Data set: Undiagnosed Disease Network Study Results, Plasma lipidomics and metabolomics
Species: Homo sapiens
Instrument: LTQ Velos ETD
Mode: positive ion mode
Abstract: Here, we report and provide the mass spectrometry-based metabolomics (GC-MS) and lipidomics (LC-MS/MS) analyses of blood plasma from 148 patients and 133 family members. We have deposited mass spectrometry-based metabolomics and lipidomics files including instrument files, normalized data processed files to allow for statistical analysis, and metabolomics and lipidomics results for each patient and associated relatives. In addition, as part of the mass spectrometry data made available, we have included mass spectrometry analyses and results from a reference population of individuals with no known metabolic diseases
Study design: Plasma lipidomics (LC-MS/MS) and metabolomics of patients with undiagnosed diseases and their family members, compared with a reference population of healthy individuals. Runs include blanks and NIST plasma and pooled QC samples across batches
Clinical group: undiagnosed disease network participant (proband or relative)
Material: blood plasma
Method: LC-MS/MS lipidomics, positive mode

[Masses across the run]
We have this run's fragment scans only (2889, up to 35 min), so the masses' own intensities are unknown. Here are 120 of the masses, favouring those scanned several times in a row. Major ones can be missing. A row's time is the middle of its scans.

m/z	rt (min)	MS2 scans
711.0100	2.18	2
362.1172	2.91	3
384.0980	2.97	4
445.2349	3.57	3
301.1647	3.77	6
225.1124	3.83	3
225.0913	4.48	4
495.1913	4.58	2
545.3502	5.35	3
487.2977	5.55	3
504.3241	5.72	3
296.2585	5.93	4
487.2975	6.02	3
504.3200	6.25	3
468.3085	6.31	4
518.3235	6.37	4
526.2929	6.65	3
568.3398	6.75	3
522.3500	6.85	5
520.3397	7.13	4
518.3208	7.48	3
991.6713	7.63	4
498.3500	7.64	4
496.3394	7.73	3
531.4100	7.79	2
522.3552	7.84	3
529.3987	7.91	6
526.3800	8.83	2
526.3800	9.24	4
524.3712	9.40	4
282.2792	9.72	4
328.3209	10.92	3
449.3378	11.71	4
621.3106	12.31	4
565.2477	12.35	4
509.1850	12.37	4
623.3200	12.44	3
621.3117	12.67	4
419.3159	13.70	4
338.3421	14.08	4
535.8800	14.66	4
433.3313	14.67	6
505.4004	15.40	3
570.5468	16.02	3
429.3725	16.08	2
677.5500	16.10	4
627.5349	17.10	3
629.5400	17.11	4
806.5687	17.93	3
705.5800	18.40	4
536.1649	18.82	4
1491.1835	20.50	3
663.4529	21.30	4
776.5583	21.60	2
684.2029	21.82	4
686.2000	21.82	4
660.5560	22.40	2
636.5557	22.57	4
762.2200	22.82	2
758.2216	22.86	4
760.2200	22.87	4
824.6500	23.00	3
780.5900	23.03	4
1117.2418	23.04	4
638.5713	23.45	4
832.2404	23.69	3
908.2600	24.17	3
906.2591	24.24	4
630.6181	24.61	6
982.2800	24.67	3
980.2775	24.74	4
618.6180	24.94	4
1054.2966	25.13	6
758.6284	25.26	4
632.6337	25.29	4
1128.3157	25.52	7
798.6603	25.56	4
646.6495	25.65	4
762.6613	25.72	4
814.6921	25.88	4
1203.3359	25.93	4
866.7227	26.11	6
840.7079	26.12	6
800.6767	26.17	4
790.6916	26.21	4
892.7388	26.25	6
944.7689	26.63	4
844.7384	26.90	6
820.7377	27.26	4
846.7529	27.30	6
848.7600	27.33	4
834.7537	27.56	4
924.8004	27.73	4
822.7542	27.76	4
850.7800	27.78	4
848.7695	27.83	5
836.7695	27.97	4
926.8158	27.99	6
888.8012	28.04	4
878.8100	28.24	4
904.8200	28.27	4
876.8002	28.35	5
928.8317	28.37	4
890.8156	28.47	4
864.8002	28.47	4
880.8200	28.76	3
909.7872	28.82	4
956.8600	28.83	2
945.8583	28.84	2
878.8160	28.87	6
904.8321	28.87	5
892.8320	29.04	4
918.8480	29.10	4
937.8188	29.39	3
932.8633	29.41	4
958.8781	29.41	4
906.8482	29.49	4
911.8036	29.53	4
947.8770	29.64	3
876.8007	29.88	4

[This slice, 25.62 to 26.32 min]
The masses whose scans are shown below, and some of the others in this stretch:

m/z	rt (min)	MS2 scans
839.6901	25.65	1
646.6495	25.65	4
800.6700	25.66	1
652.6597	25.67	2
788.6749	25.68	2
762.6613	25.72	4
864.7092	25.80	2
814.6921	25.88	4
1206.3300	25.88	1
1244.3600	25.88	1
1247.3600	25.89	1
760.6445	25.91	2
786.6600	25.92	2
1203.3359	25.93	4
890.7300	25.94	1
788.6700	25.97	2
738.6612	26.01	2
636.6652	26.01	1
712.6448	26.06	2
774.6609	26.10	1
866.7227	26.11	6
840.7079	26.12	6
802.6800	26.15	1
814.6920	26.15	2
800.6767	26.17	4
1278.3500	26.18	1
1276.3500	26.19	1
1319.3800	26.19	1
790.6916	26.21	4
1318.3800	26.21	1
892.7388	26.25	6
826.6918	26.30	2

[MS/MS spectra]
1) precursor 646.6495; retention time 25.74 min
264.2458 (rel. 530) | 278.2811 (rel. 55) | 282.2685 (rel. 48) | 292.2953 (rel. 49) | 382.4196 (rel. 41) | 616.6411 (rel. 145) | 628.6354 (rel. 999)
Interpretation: Composition C43H84NO2+; not identified further. A better scan would help confirm this.

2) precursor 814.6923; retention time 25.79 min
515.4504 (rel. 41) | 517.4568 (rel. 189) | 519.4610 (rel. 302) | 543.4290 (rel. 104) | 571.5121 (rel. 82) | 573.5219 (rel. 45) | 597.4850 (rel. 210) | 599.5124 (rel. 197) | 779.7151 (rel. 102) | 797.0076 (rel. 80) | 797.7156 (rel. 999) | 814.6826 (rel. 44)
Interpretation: Best ion formula, uncertain: C51H92NO6+. Much of the strong signal is not assigned to this ion.

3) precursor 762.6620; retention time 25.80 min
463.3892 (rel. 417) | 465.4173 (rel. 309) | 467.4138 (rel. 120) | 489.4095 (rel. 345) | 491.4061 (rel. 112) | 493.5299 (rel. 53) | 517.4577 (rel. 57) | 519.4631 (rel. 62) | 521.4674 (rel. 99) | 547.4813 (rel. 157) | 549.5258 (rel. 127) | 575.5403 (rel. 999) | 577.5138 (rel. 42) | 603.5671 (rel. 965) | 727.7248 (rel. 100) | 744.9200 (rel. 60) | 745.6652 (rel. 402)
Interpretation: Best ion formula, uncertain: C47H88NO6+. A better scan would help confirm this.

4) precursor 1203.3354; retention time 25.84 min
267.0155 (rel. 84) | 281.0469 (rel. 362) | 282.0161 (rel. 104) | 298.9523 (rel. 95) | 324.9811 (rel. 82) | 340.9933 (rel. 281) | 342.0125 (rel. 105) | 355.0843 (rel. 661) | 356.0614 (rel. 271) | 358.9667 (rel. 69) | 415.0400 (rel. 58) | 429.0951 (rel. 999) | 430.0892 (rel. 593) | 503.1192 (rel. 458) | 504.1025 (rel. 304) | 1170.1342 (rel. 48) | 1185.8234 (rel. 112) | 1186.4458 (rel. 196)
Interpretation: Likely siloxane background ion. A better scan would help confirm this.

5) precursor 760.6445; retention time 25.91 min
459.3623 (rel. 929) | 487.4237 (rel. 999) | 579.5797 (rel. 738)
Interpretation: Composition C47H86NO6+; not identified further. A better scan would help confirm this.

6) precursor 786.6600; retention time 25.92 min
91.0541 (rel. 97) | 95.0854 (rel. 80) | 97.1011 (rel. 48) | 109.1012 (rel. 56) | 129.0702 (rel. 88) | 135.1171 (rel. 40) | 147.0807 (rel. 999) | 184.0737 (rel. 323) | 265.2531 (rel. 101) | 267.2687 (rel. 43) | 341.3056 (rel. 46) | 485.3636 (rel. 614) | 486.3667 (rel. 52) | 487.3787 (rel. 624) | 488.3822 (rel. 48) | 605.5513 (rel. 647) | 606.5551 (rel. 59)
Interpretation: Low-mass fragments fit 129.0702 C10H9+, 109.1012 C8H13+, 95.0854 C7H11+, 91.0541 C7H7+. No confident formula. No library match.

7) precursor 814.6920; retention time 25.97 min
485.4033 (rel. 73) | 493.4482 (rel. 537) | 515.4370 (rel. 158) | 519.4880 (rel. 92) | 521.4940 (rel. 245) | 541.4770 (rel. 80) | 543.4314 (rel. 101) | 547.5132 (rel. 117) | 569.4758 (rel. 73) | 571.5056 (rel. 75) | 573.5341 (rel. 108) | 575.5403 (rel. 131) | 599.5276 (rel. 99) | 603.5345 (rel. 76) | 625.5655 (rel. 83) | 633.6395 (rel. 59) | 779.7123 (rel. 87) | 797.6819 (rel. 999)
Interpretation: Best ion formula, uncertain: C51H92NO6+.

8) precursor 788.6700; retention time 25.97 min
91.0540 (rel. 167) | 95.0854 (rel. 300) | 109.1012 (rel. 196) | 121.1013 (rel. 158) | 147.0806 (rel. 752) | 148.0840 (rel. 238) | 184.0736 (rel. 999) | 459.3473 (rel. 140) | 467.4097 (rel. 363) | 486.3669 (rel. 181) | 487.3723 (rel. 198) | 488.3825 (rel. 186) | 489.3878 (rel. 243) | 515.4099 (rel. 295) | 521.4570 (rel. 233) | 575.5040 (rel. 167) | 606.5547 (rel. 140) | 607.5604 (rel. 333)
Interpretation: Low-mass fragments fit 121.1013 C9H13+, 109.1012 C8H13+, 95.0854 C7H11+, 91.0540 C7H7+. Commonly read as 91.0540 (benzyl or tropylium), though other structures fit. No confident formula. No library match.

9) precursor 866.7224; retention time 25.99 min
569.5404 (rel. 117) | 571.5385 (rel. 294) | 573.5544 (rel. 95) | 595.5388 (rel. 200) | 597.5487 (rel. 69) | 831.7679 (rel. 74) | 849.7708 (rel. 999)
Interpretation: Composition C55H96NO6+; not identified further. A better scan would help confirm this. Much of the strong signal is not assigned to this ion.

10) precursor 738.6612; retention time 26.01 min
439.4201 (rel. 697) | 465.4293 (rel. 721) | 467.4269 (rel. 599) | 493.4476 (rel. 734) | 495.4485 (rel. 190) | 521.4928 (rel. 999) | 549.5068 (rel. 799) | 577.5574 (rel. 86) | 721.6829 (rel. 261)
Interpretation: Composition C45H88NO6+; not identified further. A better scan would help confirm this.

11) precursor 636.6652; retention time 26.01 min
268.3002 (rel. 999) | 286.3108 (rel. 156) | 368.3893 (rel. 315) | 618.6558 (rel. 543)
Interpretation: Tentatively N-[(2S,3R)-3-hydroxyoctadecan-2-yl]tetracosanamide, CCCCCCCCCCCCCCCCCCCCCCCC(=O)NC(C)C(O)CCCCCCCCCCCCCCC or a related isomer (C42H85NO2, [M+H]+).
Assigned peaks:
- m/z 268.3002 C18H38N+
- m/z 286.3108 C18H40NO+
- m/z 368.3893 C24H50NO+
- m/z 618.6558 C42H84NO+ (H2O lost)

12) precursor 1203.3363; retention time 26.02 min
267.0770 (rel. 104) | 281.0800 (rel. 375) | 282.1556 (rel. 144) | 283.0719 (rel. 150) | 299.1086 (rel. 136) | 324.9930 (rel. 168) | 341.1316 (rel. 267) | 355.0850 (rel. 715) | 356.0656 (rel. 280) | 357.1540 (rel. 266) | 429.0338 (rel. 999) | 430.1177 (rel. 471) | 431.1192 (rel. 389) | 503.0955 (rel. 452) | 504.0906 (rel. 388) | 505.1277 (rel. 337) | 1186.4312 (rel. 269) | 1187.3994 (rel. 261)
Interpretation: Likely siloxane background ion. A better scan would help confirm this.

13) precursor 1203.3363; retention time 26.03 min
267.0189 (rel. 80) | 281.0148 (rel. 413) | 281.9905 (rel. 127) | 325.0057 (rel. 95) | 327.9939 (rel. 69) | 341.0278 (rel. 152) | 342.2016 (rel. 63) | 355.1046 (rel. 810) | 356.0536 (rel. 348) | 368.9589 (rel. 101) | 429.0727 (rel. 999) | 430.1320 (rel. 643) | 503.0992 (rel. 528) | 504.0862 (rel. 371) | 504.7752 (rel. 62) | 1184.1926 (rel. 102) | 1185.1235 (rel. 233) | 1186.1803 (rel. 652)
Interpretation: Likely siloxane background ion. A better scan would help confirm this.

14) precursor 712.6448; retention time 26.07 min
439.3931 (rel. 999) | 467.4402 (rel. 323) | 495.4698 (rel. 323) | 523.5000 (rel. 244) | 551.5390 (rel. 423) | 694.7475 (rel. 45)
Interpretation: Composition C43H86NO6+; not identified further. A better scan would help confirm this. Much of the strong signal is not assigned to this ion.

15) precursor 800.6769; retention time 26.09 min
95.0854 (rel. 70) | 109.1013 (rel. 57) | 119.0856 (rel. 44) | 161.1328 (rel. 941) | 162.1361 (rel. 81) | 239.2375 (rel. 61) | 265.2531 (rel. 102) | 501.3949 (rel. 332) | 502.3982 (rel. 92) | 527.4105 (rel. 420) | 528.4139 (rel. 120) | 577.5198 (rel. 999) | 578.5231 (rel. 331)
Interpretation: Best ion formula, uncertain: C50H90NO6+.
Assigned peaks:
- m/z 95.0854 C7H11+
- m/z 109.1013 C8H13+
- m/z 119.0856 C9H11+
- m/z 161.1328 C12H17+
- m/z 239.2375 C16H31O+
- m/z 265.2531 C18H33O+
- m/z 501.3949 C32H53O4+
- m/z 527.4105 C34H55O4+
- m/z 577.5198 C37H69O4+

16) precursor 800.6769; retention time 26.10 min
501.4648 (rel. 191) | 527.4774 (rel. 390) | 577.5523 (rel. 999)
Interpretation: Composition C50H90NO6+; not identified further. A better scan would help confirm this.

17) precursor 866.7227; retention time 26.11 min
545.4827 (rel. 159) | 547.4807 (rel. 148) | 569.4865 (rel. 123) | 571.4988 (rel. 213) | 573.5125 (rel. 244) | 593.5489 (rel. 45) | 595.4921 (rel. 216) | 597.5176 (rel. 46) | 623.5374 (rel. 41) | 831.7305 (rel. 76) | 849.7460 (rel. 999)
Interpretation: Best ion formula, uncertain: C55H96NO6+. Much of the strong signal is not assigned to this ion.

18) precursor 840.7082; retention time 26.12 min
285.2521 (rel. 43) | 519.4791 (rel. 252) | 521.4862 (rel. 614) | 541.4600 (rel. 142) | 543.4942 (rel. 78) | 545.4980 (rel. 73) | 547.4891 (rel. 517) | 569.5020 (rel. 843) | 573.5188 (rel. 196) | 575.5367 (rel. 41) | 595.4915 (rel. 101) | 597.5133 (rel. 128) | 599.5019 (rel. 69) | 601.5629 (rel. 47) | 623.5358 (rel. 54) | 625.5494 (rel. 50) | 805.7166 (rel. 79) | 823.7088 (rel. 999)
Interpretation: Best ion formula, uncertain: C53H94NO6+. Likely class: Glycerolipids.
Assigned peaks:
- m/z 519.4791 C34H63O3+
- m/z 541.4600 C36H61O3+
- m/z 547.4891 C39H63O+
- m/z 595.4915 C36H67O6+
- m/z 597.5133 C39H67NO3+•
- m/z 599.5019 C39H67O4+

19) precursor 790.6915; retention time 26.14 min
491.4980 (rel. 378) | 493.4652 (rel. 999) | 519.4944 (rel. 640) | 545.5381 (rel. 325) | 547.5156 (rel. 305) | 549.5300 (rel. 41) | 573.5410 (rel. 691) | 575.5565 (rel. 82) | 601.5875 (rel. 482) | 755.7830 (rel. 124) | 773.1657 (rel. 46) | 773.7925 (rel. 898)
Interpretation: Composition C49H92NO6+; not identified further. A better scan would help confirm this.

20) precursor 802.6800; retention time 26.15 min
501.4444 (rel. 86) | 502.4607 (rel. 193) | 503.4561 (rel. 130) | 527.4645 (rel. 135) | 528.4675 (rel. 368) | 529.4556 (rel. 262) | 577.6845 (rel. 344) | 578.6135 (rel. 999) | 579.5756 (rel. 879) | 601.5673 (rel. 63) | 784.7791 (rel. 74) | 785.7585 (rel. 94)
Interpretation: Best ion formula, uncertain: C50H90NO6+. The selected precursor is its M+2 isotope peak.

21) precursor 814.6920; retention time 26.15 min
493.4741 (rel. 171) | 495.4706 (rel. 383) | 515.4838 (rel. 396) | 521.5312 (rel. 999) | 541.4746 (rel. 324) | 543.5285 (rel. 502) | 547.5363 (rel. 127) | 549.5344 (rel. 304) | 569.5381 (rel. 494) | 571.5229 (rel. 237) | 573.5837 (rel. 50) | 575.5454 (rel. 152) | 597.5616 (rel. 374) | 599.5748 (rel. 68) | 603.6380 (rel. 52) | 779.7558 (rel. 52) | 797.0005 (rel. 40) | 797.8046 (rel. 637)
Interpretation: Best ion formula, uncertain: C51H92NO6+.

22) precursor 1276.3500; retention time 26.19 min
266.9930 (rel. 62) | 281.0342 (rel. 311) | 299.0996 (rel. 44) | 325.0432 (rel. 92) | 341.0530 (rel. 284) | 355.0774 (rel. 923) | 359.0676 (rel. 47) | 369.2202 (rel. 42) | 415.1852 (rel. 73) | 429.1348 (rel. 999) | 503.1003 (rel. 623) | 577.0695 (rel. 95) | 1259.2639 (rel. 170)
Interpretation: Likely siloxane background ion. A better scan would help confirm this.

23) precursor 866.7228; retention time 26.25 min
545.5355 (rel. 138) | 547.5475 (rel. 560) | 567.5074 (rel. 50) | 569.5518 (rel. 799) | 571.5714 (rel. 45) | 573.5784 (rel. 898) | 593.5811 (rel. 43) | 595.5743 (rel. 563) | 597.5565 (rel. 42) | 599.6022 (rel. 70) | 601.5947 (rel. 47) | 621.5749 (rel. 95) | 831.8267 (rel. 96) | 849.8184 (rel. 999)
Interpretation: Best ion formula, uncertain: C55H96NO6+.

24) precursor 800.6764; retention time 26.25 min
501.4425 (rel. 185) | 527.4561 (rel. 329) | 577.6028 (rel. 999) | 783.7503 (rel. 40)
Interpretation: Composition C50H90NO6+; not identified further. A better scan would help confirm this.

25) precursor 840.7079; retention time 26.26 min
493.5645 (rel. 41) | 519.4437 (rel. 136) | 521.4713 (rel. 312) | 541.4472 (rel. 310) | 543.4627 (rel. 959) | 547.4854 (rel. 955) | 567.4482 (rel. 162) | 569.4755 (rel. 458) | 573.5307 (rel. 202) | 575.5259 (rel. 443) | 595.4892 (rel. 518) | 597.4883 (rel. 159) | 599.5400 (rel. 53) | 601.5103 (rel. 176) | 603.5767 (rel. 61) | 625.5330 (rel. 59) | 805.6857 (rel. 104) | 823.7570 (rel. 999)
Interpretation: Best ion formula, uncertain: C53H94NO6+.
Assigned peaks:
- m/z 519.4437 C36H57NO+•
- m/z 521.4713 C37H61O+
- m/z 541.4472 C32H61O6+
- m/z 543.4627 C32H63O6+
- m/z 547.4854 C39H63O+
- m/z 567.4482 C33H61NO6+•
- m/z 569.4755 C34H65O6+
- m/z 575.5259 C34H71O6+
- m/z 597.4883 C39H65O4+
- m/z 599.5400 C40H71O3+

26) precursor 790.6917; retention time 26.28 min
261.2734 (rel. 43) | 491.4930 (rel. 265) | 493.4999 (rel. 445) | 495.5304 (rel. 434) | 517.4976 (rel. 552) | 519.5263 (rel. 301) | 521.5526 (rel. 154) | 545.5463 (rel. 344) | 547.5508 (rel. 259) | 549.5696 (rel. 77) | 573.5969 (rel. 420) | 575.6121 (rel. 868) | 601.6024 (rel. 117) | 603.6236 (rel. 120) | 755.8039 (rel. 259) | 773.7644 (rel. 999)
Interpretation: Composition C49H92NO6+; not identified further. A better scan would help confirm this.

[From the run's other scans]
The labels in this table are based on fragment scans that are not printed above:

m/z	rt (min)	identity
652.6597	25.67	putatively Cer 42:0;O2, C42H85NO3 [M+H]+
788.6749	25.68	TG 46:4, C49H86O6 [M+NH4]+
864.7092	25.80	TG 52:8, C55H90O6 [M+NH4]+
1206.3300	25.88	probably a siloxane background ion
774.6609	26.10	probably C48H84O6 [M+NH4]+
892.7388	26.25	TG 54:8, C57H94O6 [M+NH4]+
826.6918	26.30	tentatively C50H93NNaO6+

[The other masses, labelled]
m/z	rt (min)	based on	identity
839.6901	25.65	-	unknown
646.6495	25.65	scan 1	probably C43H84NO2+
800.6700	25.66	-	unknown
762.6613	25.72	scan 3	tentatively C47H88NO6+
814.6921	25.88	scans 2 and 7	tentatively C51H92NO6+ (the spectrum may be mixed)
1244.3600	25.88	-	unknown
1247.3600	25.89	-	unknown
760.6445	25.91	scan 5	probably C47H86NO6+
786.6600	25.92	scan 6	unknown
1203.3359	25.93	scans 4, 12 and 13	probably a siloxane background ion
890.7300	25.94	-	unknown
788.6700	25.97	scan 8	unknown
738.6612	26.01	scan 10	probably C45H88NO6+
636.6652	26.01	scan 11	tentatively N-[(2S,3R)-3-hydroxyoctadecan-2-yl]tetracosanamide or an isomer, C42H85NO2 [M+H]+
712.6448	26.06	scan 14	probably C43H86NO6+ (the spectrum may be mixed)
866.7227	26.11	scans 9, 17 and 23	probably C55H96NO6+ (the spectrum may be mixed)
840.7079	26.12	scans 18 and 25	tentatively C53H94NO6+
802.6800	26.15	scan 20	perhaps an isotope peak of C50H90NO6+
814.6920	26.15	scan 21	tentatively C51H92NO6+
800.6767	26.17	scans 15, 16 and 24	tentatively C50H90NO6+
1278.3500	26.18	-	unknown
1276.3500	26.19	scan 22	probably a siloxane background ion
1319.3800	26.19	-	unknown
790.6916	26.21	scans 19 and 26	probably C49H92NO6+
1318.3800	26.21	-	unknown